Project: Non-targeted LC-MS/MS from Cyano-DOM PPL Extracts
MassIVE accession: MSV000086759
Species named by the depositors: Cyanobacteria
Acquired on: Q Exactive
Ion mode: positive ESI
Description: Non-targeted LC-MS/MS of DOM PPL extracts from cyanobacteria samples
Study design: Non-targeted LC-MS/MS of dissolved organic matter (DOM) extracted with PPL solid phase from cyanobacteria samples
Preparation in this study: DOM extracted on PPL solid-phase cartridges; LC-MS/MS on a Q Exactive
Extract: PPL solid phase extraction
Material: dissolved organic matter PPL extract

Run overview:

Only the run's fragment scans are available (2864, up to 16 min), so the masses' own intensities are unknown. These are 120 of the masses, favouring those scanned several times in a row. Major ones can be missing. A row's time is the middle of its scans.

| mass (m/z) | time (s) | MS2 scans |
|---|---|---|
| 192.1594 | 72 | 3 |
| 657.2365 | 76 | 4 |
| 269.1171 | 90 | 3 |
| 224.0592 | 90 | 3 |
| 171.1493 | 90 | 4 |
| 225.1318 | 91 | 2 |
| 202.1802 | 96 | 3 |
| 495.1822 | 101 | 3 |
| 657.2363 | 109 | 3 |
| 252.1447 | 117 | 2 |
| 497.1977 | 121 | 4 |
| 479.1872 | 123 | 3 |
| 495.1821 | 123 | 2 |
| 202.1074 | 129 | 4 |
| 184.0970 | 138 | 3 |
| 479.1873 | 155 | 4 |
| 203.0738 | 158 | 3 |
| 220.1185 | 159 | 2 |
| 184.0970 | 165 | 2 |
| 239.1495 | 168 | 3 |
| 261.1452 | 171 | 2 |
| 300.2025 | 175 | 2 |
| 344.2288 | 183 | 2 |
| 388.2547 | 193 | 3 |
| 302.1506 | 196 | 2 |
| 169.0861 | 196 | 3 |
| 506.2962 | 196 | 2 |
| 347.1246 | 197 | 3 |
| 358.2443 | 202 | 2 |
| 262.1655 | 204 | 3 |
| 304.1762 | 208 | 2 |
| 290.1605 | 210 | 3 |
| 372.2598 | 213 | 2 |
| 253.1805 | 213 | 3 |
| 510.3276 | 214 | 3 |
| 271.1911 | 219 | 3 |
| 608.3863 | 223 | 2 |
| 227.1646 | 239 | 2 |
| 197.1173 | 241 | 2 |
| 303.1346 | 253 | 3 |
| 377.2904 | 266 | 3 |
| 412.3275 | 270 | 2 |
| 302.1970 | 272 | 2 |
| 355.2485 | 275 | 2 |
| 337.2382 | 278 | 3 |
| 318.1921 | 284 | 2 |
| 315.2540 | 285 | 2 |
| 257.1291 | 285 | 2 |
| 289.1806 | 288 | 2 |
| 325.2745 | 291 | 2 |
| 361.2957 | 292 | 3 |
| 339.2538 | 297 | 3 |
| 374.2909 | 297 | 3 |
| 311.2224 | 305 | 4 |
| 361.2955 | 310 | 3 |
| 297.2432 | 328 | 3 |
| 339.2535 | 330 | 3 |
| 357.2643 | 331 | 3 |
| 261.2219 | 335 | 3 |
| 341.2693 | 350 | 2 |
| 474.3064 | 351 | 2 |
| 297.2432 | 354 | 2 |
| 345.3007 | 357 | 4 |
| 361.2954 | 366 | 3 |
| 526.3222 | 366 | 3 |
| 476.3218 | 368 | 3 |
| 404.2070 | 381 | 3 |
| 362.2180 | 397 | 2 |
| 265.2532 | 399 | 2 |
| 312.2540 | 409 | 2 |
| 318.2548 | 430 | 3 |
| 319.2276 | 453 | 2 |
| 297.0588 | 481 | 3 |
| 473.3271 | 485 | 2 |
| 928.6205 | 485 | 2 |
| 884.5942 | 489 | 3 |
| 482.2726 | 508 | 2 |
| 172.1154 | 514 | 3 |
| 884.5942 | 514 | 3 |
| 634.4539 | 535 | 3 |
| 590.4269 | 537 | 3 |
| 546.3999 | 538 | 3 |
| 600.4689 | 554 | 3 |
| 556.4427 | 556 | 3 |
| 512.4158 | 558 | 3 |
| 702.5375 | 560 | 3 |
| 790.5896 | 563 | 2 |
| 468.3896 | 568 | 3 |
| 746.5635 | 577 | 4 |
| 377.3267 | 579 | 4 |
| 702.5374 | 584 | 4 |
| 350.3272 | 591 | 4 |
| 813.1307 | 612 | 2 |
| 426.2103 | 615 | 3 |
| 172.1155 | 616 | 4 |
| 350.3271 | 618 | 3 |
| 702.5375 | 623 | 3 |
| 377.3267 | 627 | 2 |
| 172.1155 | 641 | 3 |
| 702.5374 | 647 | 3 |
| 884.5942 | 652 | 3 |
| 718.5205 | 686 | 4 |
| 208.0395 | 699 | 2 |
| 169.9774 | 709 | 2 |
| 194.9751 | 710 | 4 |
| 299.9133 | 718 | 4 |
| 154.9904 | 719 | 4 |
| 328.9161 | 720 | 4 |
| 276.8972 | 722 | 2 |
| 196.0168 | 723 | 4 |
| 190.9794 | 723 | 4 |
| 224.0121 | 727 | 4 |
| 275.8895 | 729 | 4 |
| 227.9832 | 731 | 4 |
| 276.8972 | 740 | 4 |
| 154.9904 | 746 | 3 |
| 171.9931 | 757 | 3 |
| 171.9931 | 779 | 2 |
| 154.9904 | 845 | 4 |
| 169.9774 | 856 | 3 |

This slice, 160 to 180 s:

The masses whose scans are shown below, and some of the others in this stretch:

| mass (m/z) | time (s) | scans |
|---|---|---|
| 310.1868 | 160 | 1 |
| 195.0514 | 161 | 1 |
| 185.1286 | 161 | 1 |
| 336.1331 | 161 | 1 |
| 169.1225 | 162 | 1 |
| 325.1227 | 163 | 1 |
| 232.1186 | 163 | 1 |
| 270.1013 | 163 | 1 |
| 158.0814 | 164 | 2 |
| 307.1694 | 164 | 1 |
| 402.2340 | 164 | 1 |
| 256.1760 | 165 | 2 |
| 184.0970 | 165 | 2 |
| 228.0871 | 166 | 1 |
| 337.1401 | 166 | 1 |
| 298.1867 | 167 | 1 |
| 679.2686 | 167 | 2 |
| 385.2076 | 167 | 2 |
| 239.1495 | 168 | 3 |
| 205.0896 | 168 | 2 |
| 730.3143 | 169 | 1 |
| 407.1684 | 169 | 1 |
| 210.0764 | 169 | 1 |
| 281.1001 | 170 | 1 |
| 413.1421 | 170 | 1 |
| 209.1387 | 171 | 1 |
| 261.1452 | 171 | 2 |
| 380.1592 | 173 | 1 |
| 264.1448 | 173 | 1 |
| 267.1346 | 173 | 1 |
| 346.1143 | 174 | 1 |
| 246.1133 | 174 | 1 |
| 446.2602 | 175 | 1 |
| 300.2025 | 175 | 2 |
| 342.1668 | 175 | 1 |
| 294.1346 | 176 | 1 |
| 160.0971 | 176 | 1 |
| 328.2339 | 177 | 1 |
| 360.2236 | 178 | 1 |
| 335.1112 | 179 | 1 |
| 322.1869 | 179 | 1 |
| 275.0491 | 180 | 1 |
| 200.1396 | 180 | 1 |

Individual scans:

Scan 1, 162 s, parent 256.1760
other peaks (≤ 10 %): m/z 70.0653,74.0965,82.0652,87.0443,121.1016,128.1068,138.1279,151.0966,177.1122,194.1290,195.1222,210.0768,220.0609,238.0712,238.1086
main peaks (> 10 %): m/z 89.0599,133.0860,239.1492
Likely pentaethylene glycol, OCCOCCOCCOCCOCCO (C10H22O6, [M+NH4]+). (p = 0.89). Likely class: Organooxygen compounds.
Candidates for C10H22O6 [M+NH4]+, with the chance of each:
- pentaethylene glycol, OCCOCCOCCOCCOCCO, p=0.89
- other, p=0.11
Assigned peaks:
- 87.0443: C4H7O2+
- 89.0599: C4H9O2+ (piece *CCOCCO)
- 121.1016: C9H13+
- 133.0860: C6H13O3+ (piece *CCOCCOCCO)
- 151.0966: C6H15O4+ (piece *OCCOCCOCCO)
- 177.1122: C8H17O4+ (piece *CCOCCOCCOCCO)
- 239.1492: C10H23O6+ (NH3 lost)

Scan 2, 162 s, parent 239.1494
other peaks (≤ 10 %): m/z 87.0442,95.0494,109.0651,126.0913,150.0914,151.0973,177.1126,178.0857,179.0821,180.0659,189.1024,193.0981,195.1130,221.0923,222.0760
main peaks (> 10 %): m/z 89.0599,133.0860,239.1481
Comes out with scan 1, and together they fit one molecule, C10H22O6, as [M+NH4]+ there and [M+H]+ here. Tentatively pentaethylene glycol, OCCOCCOCCOCCOCCO or a related isomer (C10H22O6, [M+H]+). This scan alone may not settle the call. (p = 0.53).
Candidates for C10H22O6 [M+H]+, with the chance of each:
- pentaethylene glycol, OCCOCCOCCOCCOCCO, p=0.39
- other, p=0.61
Assigned peaks:
- 89.0599: C4H9O2+
- 133.0860: C6H13O3+
- 239.1481: precursor

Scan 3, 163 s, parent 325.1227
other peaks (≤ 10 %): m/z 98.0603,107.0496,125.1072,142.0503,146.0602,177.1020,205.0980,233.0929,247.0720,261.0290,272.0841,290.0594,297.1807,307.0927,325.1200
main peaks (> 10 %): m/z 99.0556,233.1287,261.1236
Ion C15H21N2O4S+, likely [M+H]+ of C15H20N2O4S; structure open. (p = 0.74). Likely class: Carboxylic acids and derivatives.
Assigned peaks:
- 98.0603: C5H8NO+
- 99.0556: C4H7N2O+
- 107.0496: C7H7O+
- 125.1072: C7H13N2+
- 142.0503: C6H8NO3+
- 205.0980: C11H13N2O2+
- 233.1287: C13H17N2O2+ (C2H4O2S lost)
- 261.1236: C14H17N2O3+ (CH4OS lost)
- 325.1200: precursor

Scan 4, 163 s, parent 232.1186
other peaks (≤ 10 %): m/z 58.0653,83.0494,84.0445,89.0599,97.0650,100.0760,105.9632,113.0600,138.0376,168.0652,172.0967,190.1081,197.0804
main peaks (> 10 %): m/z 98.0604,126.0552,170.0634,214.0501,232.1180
Composition C10H18NO5+; not identified further. Some main peaks are unassigned, so the spectrum may be mixed.

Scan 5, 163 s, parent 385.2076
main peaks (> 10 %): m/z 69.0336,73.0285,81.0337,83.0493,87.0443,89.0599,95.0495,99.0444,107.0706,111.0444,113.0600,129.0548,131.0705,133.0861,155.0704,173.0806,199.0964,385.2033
Composition C16H33O10+; not identified further. (p = 0.94).
Assigned peaks:
- 69.0336: C4H5O+
- 73.0285: C3H5O2+
- 81.0337: C5H5O+
- 83.0493: C5H7O+
- 87.0443: C4H7O2+
- 89.0599: C4H9O2+
- 95.0495: C6H7O+
- 99.0444: C5H7O2+
- 107.0706: C4H11O3+
- 111.0444: C6H7O2+
- 113.0600: C6H9O2+
- 129.0548: C6H9O3+
- 131.0705: C6H11O3+
- 133.0861: C6H13O3+
- 155.0704: C8H11O3+
- 173.0806: C8H13O4+
- 199.0964: C10H15O4+
- 385.2033: precursor

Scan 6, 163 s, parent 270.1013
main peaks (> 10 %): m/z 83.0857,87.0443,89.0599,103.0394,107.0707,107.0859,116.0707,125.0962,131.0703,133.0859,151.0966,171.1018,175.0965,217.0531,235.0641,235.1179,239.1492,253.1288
Ion C9H20NO6S+, likely [M+NH4]+ of C9H16O6S; structure open. (p = 0.98).
Assigned peaks:
- 83.0857: C6H11+
- 87.0443: C4H7O2+
- 89.0599: C4H9O2+
- 103.0394: C4H7O3+
- 107.0707: C4H11O3+
- 107.0859: C8H11+
- 125.0962: C8H13O+
- 131.0703: C6H11O3+
- 133.0859: C6H13O3+
- 151.0966: C6H15O4+
- 171.1018: C9H15O3+
- 175.0965: C8H15O4+ (CH5NO2S lost)
- 217.0531: C9H13O4S+ (2 H2O + NH3 lost)
- 235.0641: C9H15O5S+ (H2O + NH3 lost)

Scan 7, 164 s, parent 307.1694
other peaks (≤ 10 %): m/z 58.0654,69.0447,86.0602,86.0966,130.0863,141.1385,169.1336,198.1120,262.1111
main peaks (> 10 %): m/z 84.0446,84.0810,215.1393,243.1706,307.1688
Ranked ion formulas (unconfirmed): C13H27N2O4S+ 0.86. Top candidate: [M+H]+ of C13H26N2O4S. If C13H27N2O4S+: assigned ions: 262.1111 C11H20NO4S+, 243.1706 C12H23N2O3+, 215.1393 C10H19N2O3+, 169.1336 C9H17N2O+, 86.0602 C4H8NO+, 84.0810 C5H10N+, 84.0446 C4H6NO+.

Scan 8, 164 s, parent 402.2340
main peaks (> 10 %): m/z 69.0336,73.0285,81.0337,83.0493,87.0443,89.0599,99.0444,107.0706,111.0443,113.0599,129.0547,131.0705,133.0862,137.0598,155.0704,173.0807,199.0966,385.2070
Ion C16H36NO10+, likely [M+NH4]+ of C16H32O10; structure open. (p = 0.96). Likely class: Organooxygen compounds.
Assigned peaks:
- 69.0336: C4H5O+
- 73.0285: C3H5O2+
- 81.0337: C5H5O+
- 83.0493: C5H7O+
- 87.0443: C4H7O2+
- 89.0599: C4H9O2+
- 99.0444: C5H7O2+
- 107.0706: C4H11O3+
- 111.0443: C6H7O2+
- 113.0599: C6H9O2+
- 129.0547: C6H9O3+
- 131.0705: C6H11O3+
- 133.0862: C6H13O3+
- 137.0598: C8H9O2+
- 155.0704: C8H11O3+
- 173.0807: C8H13O4+
- 199.0966: C10H15O4+
- 385.2070: C16H33O10+ (NH3 lost)

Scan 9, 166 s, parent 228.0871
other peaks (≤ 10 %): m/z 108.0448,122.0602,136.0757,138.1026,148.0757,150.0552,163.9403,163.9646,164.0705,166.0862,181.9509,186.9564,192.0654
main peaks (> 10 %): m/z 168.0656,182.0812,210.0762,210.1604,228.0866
Ion C10H14NO5+, likely [M+H]+ of C10H13NO5; structure open. (p = 0.90).
Candidates for C10H13NO5 [M+H]+, with the chance of each:
- O=C(O)CCc1c[nH]c(CO)c1CC(=O)O, p=0.07
- 2-[(3-oxocyclohexen-1-yl)amino]butanedioic acid, O=C(O)CC(NC1=CC(=O)CCC1)C(=O)O, p=0.04
- other, p=0.89
Assigned peaks:
- 108.0448: C6H6NO+
- 122.0602: C7H8NO+
- 136.0757: C8H10NO+ (C2H4O4 lost)
- 148.0757: C9H10NO+ (CH4O4 lost)
- 150.0552: C8H8NO2+ (C2H6O3 lost)
- 164.0705: C9H10NO2+ (CH2O2 + H2O lost)
- 166.0862: C9H12NO2+ (CH2O3 lost)
- 168.0656: C8H10NO3+ (C2H4O2 lost)
- 182.0812: C9H12NO3+ (CH2O2 lost)
- 192.0654: C10H10NO3+ (2 H2O lost)
- 210.0762: C10H12NO4+ (H2O lost)
- 228.0866: precursor

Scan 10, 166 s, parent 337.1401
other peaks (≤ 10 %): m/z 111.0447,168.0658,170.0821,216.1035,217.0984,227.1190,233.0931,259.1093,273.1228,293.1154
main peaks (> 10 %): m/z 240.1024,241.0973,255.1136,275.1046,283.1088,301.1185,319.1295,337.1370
Neutral losses: H2O to 319.1295, 2 H2O to 301.1185, 3 H2O to 283.1088, CH2O2 + H2O to 273.1228. By mass alone: 111.0447 C6H7O2+.

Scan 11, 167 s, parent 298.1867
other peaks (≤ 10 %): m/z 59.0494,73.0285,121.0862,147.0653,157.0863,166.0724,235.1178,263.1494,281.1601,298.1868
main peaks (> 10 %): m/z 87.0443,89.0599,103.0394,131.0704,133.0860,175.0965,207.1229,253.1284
Ion C12H28NO7+, likely [M+NH4]+ of C12H24O7; structure open. (p = 0.77).
Assigned peaks:
- 87.0443: C4H7O2+
- 89.0599: C4H9O2+
- 103.0394: C4H7O3+
- 121.0862: C5H13O3+
- 131.0704: C6H11O3+
- 133.0860: C6H13O3+
- 207.1229: C9H19O5+ (C3H9NO2 lost)
- 235.1178: C10H19O6+
- 253.1284: C10H21O7+ (C2H7N lost)
- 263.1494: C12H23O6+ (H2O + NH3 lost)
- 298.1868: precursor

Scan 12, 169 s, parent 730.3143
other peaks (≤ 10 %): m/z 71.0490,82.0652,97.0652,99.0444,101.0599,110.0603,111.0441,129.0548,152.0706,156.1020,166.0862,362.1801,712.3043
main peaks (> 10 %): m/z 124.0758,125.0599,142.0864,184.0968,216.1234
Composition C30H52NO19+; not identified further. (p = 0.95). Likely class: Organooxygen compounds.
Assigned peaks:
- 110.0603: C6H8NO+
- 124.0758: C7H10NO+
- 125.0599: C7H9O2+
- 142.0864: C7H12NO2+
- 184.0968: C9H14NO3+
- 216.1234: C10H18NO4+
- 362.1801: C16H28NO8+

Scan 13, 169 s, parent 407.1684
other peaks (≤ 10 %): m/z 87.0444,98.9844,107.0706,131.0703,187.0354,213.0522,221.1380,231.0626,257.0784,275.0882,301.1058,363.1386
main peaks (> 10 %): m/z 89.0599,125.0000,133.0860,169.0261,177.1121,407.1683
Ion C14H32O11P+, likely [M+H]+ of C14H31O11P; structure open. (p = 0.99). Likely class: Organic phosphoric acids and derivatives.
Candidates for C14H31O11P [M+H]+, with the chance of each:
- O=P(O)(O)OCCOCCOCCOCCOCCOCCOCCO (in silico), p=0.20
- other, p=0.80
Assigned peaks:
- 89.0599: C4H9O2+
- 98.9844: H4O4P+
- 125.0000: C2H6O4P+
- 133.0860: C6H13O3+
- 169.0261: C4H10O5P+
- 177.1121: C8H17O4+
- 213.0522: C6H14O6P+
- 257.0784: C8H18O7P+
- 301.1058: C10H22O8P+
- 407.1683: precursor

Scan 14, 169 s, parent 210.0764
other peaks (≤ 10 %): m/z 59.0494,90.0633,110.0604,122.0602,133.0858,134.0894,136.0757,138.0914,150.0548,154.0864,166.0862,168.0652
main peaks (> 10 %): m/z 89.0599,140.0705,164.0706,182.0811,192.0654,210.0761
Appears at about the same time as scan 9, and the two masses fit one molecule, C10H13NO5, as [M+H]+ there and [M+H-H2O]+ here. So this ion is probably C10H12NO4+.
Assigned peaks:
- 59.0494: C3H7O+
- 89.0599: C4H9O2+
- 110.0604: C6H8NO+
- 122.0602: C7H8NO+ (C3H4O3 lost)
- 136.0757: C8H10NO+ (C2H2O3 lost)
- 138.0914: C8H12NO+ (C2O3 lost)
- 140.0705: C7H10NO2+ (C3H2O2 lost)
- 150.0548: C8H8NO2+ (C2H4O2 lost)
- 154.0864: C8H12NO2+ (C2O2 lost)
- 164.0706: C9H10NO2+ (CH2O2 lost)
- 166.0862: C9H12NO2+ (CO2 lost)
- 168.0652: C8H10NO3+ (C2H2O lost)
- 182.0811: C9H12NO3+ (CO lost)
- 192.0654: C10H10NO3+ (H2O lost)
- 210.0761: precursor

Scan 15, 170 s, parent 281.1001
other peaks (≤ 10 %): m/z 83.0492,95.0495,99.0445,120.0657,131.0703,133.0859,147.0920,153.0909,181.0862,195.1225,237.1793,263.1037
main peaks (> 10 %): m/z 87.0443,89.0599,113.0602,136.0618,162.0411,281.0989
Ion formula probably C10H13N6O4+. (p = 0.59).
Candidates for C10H12N6O4 [M+H]+, with the chance of each:
- 3-hydroxy-2-(7H-purin-6-ylcarbamoylamino)butanoic acid, CC(O)C(NC(=O)Nc1ncnc2nc[nH]c12)C(=O)O, p=0.08
- 5-(6-aminopurin-9-yl)-3,4-dihydroxyoxolane-2-carboxamide, NC(=O)C1OC(n2cnc3c(N)ncnc32)C(O)C1O, p=0.03
- 3-hydroxy-2-(7H-purin-2-ylcarbamoylamino)butanoic acid, CC(O)C(NC(=O)Nc1ncc2[nH]cnc2n1)C(=O)O, p=0.03
- other, p=0.86
Assigned peaks:
- 87.0443: C4H7O2+
- 89.0599: C4H9O2+
- 113.0602: C6H9O2+
- 120.0657: C4H10NO3+
- 131.0703: C6H11O3+
- 136.0618: C5H6N5+
- 162.0411: C6H4N5O+
- 281.0989: precursor

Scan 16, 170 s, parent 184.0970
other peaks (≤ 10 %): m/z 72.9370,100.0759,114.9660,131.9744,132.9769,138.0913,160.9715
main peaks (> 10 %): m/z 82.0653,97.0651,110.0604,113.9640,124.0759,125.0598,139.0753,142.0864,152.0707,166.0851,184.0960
Composition C9H14NO3+; not identified further. (p = 0.99).
Assigned peaks:
- 82.0653: C5H8N+
- 97.0651: C6H9O+ (C3H5NO2 lost)
- 100.0759: C5H10NO+ (C4H4O2 lost)
- 110.0604: C6H8NO+ (C3H6O2 lost)
- 124.0759: C7H10NO+ (C2H4O2 lost)
- 125.0598: C7H9O2+ (C2H5NO lost)
- 138.0913: C8H12NO+ (CH2O2 lost)
- 139.0753: C8H11O2+ (CH3NO lost)
- 142.0864: C7H12NO2+ (C2H2O lost)
- 152.0707: C8H10NO2+ (CH4O lost)
- 184.0960: precursor

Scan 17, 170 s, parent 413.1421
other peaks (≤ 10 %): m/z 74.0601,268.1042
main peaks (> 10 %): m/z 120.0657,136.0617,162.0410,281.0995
Level 2: N6-Threonylcarbamoyladenosine | C15H20N6O8 | [M+H]+ | CC(O)C(NC(=O)Nc1ncnc2c1ncn2C1OC(CO)C(O)C1O)C(=O)O Isomers are not excluded. (Purine nucleosides).
Assigned peaks:
- 74.0601: C3H8NO+
- 120.0657: C4H10NO3+ (piece *NC(C(=O)O)C(C)O)
- 136.0617: C5H6N5+ protonated adenine
- 162.0410: C6H4N5O+
- 281.0995: C10H13N6O4+ (piece *n1cnc2c(NC(=O)NC(C(=O)O)C(C)O)ncnc21)

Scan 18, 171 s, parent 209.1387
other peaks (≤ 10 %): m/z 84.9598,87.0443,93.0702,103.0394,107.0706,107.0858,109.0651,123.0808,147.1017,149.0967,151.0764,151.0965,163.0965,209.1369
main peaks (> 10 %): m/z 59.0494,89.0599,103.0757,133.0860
Ion C9H21O5+, likely [M+H]+ of C9H20O5; structure open. (p = 0.98). Likely class: Organooxygen compounds.
Candidates for C9H20O5 [M+H]+, with the chance of each:
- 2-[2-[2-(2-hydroxyethoxy)ethoxy]ethoxy]propan-1-ol, CC(CO)OCCOCCOCCO (in silico), p=0.16
- COCCOCCOCCOCCO, p=0.06
- other, p=0.78
Assigned peaks:
- 59.0494: C3H7O+
- 87.0443: C4H7O2+
- 89.0599: C4H9O2+
- 103.0757: C5H11O2+
- 107.0706: C4H11O3+
- 133.0860: C6H13O3+ (C3H8O2 lost)
- 147.1017: C7H15O3+ (C2H6O2 lost)
- 209.1369: precursor

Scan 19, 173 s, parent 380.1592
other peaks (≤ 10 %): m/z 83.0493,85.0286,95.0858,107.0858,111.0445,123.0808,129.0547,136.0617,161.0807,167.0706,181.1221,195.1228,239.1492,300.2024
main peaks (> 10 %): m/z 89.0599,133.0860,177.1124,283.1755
[M+NH4]+ of C12H26O10S; best candidate, uncertain: O=S(=O)(O)OCCOCCOCCOCCOCCOCCO. (p = 0.60). Likely class: Organic sulfuric acids and derivatives.
Candidates for C12H26O10S [M+NH4]+, with the chance of each:
- O=S(=O)(O)OCCOCCOCCOCCOCCOCCO, p=0.60
- other, p=0.40
Assigned peaks:
- 85.0286: C4H5O2+
- 89.0599: C4H9O2+
- 111.0445: C6H7O2+
- 133.0860: C6H13O3+
- 177.1124: C8H17O4+
- 283.1755: C12H27O7+ (H3NO3S lost)

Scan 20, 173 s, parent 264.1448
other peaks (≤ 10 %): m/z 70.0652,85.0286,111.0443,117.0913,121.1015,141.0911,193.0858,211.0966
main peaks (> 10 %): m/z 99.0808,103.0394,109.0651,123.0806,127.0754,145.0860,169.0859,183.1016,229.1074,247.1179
Composition C11H22NO6+; not identified further. (p = 0.99).
Assigned peaks:
- 99.0808: C6H11O+
- 103.0394: C4H7O3+
- 109.0651: C7H9O+
- 111.0443: C6H7O2+
- 117.0913: C6H13O2+
- 121.1015: C9H13+
- 123.0806: C8H11O+
- 127.0754: C7H11O2+
- 141.0911: C8H13O2+
- 145.0860: C7H13O3+
- 169.0859: C9H13O3+
- 183.1016: C10H15O3+
- 193.0858: C11H13O3+
- 211.0966: C11H15O4+ (2 H2O + NH3 lost)
- 229.1074: C11H17O5+ (H2O + NH3 lost)
- 247.1179: C11H19O6+ (NH3 lost)

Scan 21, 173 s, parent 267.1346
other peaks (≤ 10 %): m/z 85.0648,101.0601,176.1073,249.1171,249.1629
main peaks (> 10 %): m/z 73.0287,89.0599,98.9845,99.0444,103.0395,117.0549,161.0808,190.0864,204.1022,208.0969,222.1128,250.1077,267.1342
Composition C13H19N2O4+; not identified further. (p = 0.93).
Assigned peaks:
- 73.0287: C3H5O2+
- 85.0648: C5H9O+
- 89.0599: C4H9O2+
- 99.0444: C5H7O2+
- 101.0601: C5H9O2+
- 103.0395: C4H7O3+
- 117.0549: C5H9O3+
- 161.0808: C7H13O4+
- 176.1073: C11H14NO+ (C2H5NO3 lost)
- 190.0864: C11H12NO2+ (C2H7NO2 lost)
- 204.1022: C12H14NO2+ (CH5NO2 lost)
- 208.0969: C11H14NO3+ (C2H5NO lost)
- 222.1128: C12H16NO3+ (CH3NO lost)
- 250.1077: C13H16NO4+ (NH3 lost)
- 267.1342: precursor

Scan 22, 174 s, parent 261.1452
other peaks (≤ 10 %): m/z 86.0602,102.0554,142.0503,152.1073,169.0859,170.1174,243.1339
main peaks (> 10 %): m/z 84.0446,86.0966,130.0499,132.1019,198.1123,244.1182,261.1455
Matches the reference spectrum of gamma-Glutamylleucine. Formula C11H20N2O5, ion [M+H]+, structure CC(C)CC(NC(=O)CCC(N)C(=O)O)C(=O)O. Regioisomers cannot be ruled out by MS2. (Organic acids and derivatives / Carboxylic acids and derivatives).
Assigned peaks:
- 84.0446: C4H6NO+
- 86.0602: C4H8NO+
- 86.0966: C5H12N+
- 102.0554: C4H8NO2+
- 130.0499: C5H8NO3+
- 132.1019: C6H14NO2+
- 142.0503: C6H8NO3+
- 152.1073: C9H14NO+
- 169.0859: C9H13O3+ (C2H8N2O2 lost)
- 170.1174: C9H16NO2+ (C2H5NO3 lost)
- 198.1123: C10H16NO3+ (CH5NO2 lost)
- 243.1339: C11H19N2O4+ (H2O lost)
- 244.1182: C11H18NO5+ (NH3 lost)
- 261.1455: precursor

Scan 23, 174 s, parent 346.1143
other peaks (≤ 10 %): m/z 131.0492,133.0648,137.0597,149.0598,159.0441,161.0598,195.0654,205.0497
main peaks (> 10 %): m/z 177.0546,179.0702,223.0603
Composition C14H20NO9+; not identified further. (p = 0.96).
Assigned peaks:
- 133.0648: C9H9O+
- 149.0598: C9H9O2+
- 159.0441: C10H7O2+
- 161.0598: C10H9O2+
- 177.0546: C10H9O3+
- 179.0702: C10H11O3+
- 205.0497: C11H9O4+
- 223.0603: C11H11O5+

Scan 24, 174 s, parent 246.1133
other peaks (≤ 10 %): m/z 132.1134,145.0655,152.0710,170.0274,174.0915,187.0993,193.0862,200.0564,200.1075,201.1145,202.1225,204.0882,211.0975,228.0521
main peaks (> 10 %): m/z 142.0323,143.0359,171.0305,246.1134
Ion formula probably C14H16NO3+. (p = 0.66).
Assigned peaks:
- 143.0359: C9H5NO+•
- 145.0655: C10H9O+
- 152.0710: C8H10NO2+ (C6H6O lost)
- 174.0915: C11H12NO+ (C3H4O2 lost)
- 193.0862: C11H13O3+ (C3H3N lost)
- 200.1075: C13H14NO+ (CH2O2 lost)
- 202.1225: C13H16NO+ (CO2 lost)
- 246.1134: precursor

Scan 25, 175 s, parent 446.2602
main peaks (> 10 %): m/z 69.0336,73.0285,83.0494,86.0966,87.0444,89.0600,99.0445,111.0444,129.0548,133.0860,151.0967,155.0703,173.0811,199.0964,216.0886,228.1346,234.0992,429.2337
Neutral losses: NH3 to 429.2337. By mass alone: 173.0811 C8H13O4+, 155.0703 C8H11O3+, 151.0967 C6H15O4+, 133.0860 C6H13O3+, 129.0548 C6H9O3+, 111.0444 C6H7O2+, 99.0445 C5H7O2+, 89.0600 C4H9O2+, 87.0444 C4H7O2+, 86.0966 C5H12N+, 83.0494 C5H7O+, 73.0285 C3H5O2+, 69.0336 C4H5O+. Commonly read as 133.0860 (polyethylene glycol unit), 89.0600 (polyethylene glycol unit), 86.0966 (leucine or isoleucine immonium), though other structures fit.

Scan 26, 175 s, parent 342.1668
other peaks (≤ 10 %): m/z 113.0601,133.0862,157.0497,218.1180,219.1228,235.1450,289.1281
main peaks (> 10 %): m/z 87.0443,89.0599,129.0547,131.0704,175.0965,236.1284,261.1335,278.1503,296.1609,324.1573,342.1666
Ion C15H24N3O6+, likely [M+H]+ of C15H23N3O6; structure open. (p = 0.88).
Assigned peaks:
- 87.0443: C4H7O2+
- 89.0599: C4H9O2+
- 113.0601: C6H9O2+
- 129.0547: C6H9O3+
- 131.0704: C6H11O3+
- 133.0862: C6H13O3+
- 157.0497: C7H9O4+
- 175.0965: C8H15O4+
- 218.1180: C13H16NO2+
- 219.1228: C10H19O5+
- 235.1450: C13H19N2O2+
- 236.1284: C13H18NO3+
- 261.1335: C12H21O6+ (C3H3N3 lost)
- 278.1503: C14H20N3O3+ (CH2O2 + H2O lost)
- 296.1609: C14H22N3O4+ (CH2O2 lost)
- 342.1666: precursor

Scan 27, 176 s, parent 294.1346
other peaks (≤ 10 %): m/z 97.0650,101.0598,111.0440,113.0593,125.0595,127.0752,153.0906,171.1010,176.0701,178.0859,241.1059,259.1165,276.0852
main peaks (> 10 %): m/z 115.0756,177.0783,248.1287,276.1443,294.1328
Ion formula probably C15H20NO5+. (p = 0.87).
Assigned peaks:
- 97.0650: C6H9O+
- 101.0598: C5H9O2+
- 111.0440: C6H7O2+
- 113.0593: C6H9O2+
- 115.0756: C6H11O2+
- 125.0595: C7H9O2+
- 127.0752: C7H11O2+
- 153.0906: C9H13O2+
- 171.1010: C9H15O3+
- 176.0701: C10H10NO2+
- 177.0783: C10H11NO2+•
- 178.0859: C10H12NO2+
- 248.1287: C14H18NO3+ (CH2O2 lost)
- 294.1328: precursor

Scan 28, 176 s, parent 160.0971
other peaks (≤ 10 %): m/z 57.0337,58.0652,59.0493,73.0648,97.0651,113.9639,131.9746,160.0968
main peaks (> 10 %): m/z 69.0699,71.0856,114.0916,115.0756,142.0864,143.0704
Ion C7H14NO3+, likely [M+H]+ of C7H13NO3; structure open. (p = 0.96). Likely class: Fatty Acyls.
Candidates for C7H13NO3 [M+H]+, with the chance of each:
- 4-amino-2-ethyl-3-methyl-4-oxobutanoic acid, CCC(C(=O)O)C(C)C(N)=O, p=0.16
- 4-amino-2,2,3-trimethyl-4-oxobutanoic acid, CC(C(N)=O)C(C)(C)C(=O)O, p=0.04
- 5-amino-2,4-dimethyl-5-oxopentanoic acid, CC(CC(C)C(=O)O)C(N)=O, p=0.03
- 2-carbamoyl-2-ethylbutanoic acid, CCC(CC)(C(N)=O)C(=O)O, p=0.03
- CCC(C(N)=O)C(C)C(=O)O (in silico), p=0.03
- other, p=0.71
Assigned peaks:
- 69.0699: C5H9+ (C2H5NO3 lost)
- 71.0856: C5H11+ (C2H3NO3 lost)
- 97.0651: C6H9O+ (CH5NO2 lost)
- 114.0916: C6H12NO+ (CH2O2 lost)
- 115.0756: C6H11O2+ (CH3NO lost)
- 142.0864: C7H12NO2+ (H2O lost)
- 143.0704: C7H11O3+ (NH3 lost)
- 160.0968: precursor

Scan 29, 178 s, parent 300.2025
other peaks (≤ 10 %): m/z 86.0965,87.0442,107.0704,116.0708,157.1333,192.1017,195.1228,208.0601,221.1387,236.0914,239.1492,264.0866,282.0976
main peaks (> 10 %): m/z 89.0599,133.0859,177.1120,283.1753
C12H26O7, seen as [M+NH4]+; assigned to Hexaethylene glycol, OCCOCCOCCOCCOCCOCCO. (p = 0.95). Likely class: Organooxygen compounds.
Candidates for C12H26O7 [M+NH4]+, with the chance of each:
- Hexaethylene glycol, OCCOCCOCCOCCOCCOCCO, p=0.95
- other, p=0.05
Assigned peaks:
- 89.0599: C4H9O2+ (piece *CCOCCO)
- 133.0859: C6H13O3+ (piece *CCOCCOCCO)
- 283.1753: C12H27O7+ (NH3 lost)

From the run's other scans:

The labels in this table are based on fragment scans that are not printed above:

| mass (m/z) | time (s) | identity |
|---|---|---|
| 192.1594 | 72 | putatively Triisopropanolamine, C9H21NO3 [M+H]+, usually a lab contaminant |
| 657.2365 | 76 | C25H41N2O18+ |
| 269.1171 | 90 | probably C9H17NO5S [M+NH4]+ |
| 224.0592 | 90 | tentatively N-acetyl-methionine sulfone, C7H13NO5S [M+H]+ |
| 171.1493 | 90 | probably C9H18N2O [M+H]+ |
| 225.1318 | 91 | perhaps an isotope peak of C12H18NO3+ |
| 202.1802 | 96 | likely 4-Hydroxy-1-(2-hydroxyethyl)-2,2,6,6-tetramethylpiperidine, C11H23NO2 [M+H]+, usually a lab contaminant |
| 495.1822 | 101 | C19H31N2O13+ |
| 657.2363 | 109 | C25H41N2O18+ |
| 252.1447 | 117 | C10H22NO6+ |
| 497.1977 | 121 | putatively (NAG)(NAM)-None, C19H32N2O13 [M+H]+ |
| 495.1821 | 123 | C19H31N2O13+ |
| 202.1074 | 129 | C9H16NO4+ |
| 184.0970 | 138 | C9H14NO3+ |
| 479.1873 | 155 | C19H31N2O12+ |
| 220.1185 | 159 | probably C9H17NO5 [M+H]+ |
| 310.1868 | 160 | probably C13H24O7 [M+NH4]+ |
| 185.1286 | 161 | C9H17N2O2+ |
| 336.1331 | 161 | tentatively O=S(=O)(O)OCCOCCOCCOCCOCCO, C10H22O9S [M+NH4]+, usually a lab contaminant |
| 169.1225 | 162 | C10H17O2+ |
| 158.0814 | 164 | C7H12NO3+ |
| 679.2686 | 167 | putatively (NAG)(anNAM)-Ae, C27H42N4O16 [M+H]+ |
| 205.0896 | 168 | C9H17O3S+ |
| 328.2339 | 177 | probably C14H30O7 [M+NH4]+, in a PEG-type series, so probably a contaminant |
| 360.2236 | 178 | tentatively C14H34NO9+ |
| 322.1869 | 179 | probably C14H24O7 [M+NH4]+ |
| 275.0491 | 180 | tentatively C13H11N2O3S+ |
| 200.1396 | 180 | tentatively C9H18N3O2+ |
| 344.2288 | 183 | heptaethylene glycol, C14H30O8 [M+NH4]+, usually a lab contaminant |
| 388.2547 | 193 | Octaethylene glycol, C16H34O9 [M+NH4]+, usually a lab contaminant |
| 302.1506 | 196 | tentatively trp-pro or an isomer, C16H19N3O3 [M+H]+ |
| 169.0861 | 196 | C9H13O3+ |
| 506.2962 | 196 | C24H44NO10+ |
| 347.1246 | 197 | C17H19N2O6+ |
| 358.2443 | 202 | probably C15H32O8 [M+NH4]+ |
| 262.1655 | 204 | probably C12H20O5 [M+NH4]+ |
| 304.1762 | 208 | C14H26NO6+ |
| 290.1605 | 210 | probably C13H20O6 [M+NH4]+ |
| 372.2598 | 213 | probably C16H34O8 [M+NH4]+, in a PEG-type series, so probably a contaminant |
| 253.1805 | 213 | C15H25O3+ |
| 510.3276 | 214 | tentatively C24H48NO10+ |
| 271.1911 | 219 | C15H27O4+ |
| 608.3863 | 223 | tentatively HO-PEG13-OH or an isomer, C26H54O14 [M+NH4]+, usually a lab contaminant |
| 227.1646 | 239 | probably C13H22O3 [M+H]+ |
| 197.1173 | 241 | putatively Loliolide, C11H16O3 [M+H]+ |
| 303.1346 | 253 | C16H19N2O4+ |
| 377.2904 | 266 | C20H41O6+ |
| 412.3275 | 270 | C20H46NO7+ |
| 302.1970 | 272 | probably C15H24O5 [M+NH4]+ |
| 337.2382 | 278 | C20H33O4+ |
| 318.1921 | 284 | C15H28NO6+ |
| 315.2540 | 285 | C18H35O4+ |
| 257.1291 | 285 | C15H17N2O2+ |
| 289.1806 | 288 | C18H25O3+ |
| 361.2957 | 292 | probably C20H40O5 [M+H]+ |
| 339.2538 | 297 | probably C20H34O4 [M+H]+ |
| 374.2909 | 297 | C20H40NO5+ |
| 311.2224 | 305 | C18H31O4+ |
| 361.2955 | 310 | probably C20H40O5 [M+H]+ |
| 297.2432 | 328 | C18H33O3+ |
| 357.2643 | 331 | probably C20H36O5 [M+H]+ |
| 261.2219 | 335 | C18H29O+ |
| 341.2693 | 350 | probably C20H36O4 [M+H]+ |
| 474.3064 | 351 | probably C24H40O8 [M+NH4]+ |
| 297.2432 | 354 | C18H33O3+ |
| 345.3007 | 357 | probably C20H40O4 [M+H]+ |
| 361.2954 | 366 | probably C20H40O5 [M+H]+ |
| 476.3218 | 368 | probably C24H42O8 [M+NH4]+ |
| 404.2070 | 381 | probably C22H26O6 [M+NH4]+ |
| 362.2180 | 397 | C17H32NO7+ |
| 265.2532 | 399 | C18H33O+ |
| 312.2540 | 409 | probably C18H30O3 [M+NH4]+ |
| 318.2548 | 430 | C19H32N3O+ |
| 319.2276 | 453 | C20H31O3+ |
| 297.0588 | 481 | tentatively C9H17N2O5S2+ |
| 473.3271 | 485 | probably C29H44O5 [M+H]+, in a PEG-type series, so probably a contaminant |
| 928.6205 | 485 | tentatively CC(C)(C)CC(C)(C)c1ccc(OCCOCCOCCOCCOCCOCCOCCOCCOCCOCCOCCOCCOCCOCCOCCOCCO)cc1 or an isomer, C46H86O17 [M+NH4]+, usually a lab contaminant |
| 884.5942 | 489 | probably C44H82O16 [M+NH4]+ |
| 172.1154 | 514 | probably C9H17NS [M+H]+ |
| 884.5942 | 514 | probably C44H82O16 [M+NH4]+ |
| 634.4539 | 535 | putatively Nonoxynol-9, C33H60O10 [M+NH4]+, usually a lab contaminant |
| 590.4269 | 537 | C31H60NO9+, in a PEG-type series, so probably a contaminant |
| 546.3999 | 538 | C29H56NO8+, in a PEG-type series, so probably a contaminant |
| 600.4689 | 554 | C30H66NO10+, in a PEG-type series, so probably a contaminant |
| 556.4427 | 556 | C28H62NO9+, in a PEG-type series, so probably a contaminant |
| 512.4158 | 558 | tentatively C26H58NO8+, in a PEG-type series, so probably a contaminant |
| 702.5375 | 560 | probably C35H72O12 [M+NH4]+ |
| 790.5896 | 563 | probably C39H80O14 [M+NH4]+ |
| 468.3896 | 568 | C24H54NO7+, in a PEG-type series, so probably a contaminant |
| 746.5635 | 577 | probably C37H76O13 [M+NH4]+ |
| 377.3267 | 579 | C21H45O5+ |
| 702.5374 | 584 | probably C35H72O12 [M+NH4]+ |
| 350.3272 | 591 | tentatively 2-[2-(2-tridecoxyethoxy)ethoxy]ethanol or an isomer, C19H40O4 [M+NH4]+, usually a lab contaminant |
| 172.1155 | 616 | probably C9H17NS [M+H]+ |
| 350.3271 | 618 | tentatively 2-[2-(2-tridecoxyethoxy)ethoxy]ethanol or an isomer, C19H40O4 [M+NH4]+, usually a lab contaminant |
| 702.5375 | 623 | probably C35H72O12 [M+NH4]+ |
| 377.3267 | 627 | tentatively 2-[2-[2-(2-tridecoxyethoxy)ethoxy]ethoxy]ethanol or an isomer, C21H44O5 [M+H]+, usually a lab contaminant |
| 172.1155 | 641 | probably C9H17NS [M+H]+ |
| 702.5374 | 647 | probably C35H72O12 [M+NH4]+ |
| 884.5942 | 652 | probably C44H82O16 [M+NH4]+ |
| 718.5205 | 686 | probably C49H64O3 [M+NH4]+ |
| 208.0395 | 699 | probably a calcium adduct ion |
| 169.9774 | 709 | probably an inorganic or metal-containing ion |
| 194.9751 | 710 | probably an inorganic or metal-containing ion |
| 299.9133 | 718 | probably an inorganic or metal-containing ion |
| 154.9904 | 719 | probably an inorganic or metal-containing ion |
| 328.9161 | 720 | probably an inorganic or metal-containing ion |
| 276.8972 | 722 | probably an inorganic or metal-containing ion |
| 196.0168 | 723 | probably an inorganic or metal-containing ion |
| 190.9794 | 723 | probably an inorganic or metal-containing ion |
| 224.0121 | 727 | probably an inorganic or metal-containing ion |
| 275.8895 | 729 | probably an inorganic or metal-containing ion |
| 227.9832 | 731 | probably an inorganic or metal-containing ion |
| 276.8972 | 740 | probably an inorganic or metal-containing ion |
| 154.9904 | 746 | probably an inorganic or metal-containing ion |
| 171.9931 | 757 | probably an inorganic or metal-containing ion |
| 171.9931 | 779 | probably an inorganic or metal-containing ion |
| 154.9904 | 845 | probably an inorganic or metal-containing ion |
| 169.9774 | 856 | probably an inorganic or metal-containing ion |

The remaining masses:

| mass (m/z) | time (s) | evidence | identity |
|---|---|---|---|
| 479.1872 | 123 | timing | probably [M+H-H2O]+ of the molecule that gives 497.1977 (putatively (NAG)(NAM)-None) |
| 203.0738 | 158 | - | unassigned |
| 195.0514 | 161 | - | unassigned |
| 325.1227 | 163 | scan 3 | probably C15H20N2O4S [M+H]+ |
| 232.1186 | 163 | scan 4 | probably C10H18NO5+ (the spectrum may be mixed) |
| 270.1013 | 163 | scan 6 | probably C9H16O6S [M+NH4]+ |
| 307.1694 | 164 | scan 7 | unassigned |
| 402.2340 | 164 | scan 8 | probably C16H32O10 [M+NH4]+ |
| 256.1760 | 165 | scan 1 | likely pentaethylene glycol, C10H22O6 [M+NH4]+, usually a lab contaminant |
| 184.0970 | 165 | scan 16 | C9H14NO3+ |
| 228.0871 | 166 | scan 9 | probably C10H13NO5 [M+H]+ |
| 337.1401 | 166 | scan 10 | unassigned |
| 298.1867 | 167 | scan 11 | probably C12H24O7 [M+NH4]+ |
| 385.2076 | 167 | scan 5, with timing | probably [M+H]+ of the molecule that gives 402.2340 (C16H32O10) |
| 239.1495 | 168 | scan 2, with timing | probably [M+H]+ of the molecule that gives 256.1760 (likely pentaethylene glycol), usually a lab contaminant |
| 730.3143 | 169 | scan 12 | C30H52NO19+ |
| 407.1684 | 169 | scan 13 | probably C14H31O11P [M+H]+ |
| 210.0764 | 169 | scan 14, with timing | probably [M+H-H2O]+ of the molecule that gives 228.0871 (C10H13NO5) |
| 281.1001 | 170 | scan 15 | tentatively C10H13N6O4+ |
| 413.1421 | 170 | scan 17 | putatively N6-Threonylcarbamoyladenosine, C15H20N6O8 [M+H]+ |
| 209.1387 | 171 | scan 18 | probably C9H20O5 [M+H]+ |
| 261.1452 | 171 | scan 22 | putatively gamma-Glutamylleucine or an isomer, C11H20N2O5 [M+H]+ |
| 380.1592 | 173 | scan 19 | tentatively O=S(=O)(O)OCCOCCOCCOCCOCCOCCO, C12H26O10S [M+NH4]+, usually a lab contaminant |
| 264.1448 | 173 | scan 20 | C11H22NO6+ |
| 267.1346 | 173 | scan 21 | C13H19N2O4+ |
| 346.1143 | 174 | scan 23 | C14H20NO9+ |
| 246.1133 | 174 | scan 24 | tentatively C14H16NO3+ |
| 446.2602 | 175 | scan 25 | unassigned |
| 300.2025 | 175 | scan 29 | Hexaethylene glycol, C12H26O7 [M+NH4]+, usually a lab contaminant |
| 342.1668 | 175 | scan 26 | probably C15H23N3O6 [M+H]+ |
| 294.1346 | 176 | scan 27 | tentatively C15H20NO5+ |
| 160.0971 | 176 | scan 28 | probably C7H13NO3 [M+H]+ |
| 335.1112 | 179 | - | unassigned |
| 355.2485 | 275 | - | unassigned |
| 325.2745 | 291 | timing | probably [M+H-2H2O]+ of the molecule that gives 361.2957 (C20H40O5) |
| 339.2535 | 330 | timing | probably [M+H-H2O]+ of the molecule that gives 357.2643 (C20H36O5) |
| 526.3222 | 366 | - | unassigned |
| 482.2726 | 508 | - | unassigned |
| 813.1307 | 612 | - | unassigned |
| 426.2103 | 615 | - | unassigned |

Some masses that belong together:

- At 121 s, 2 masses probably come from one molecule, putatively (NAG)(NAM)-None (C19H32N2O13): 497.1977 [M+H]+ and 479.1872 [M+H-H2O]+.
- At 164 s, 2 masses probably come from one molecule, C16H32O10: 402.2340 [M+NH4]+ and 385.2076 [M+H]+.
- At 165 s, 2 masses probably come from one molecule, likely pentaethylene glycol (C10H22O6), usually a lab contaminant: 256.1760 [M+NH4]+ and 239.1495 [M+H]+.
- At 166 s, 2 masses probably come from one molecule, C10H13NO5: 228.0871 [M+H]+ and 210.0764 [M+H-H2O]+.
- At 292 s, 2 masses probably come from one molecule, C20H40O5: 361.2957 [M+H]+ and 325.2745 [M+H-2H2O]+.
- At 331 s, 2 masses probably come from one molecule, C20H36O5: 357.2643 [M+H]+ and 339.2535 [M+H-H2O]+.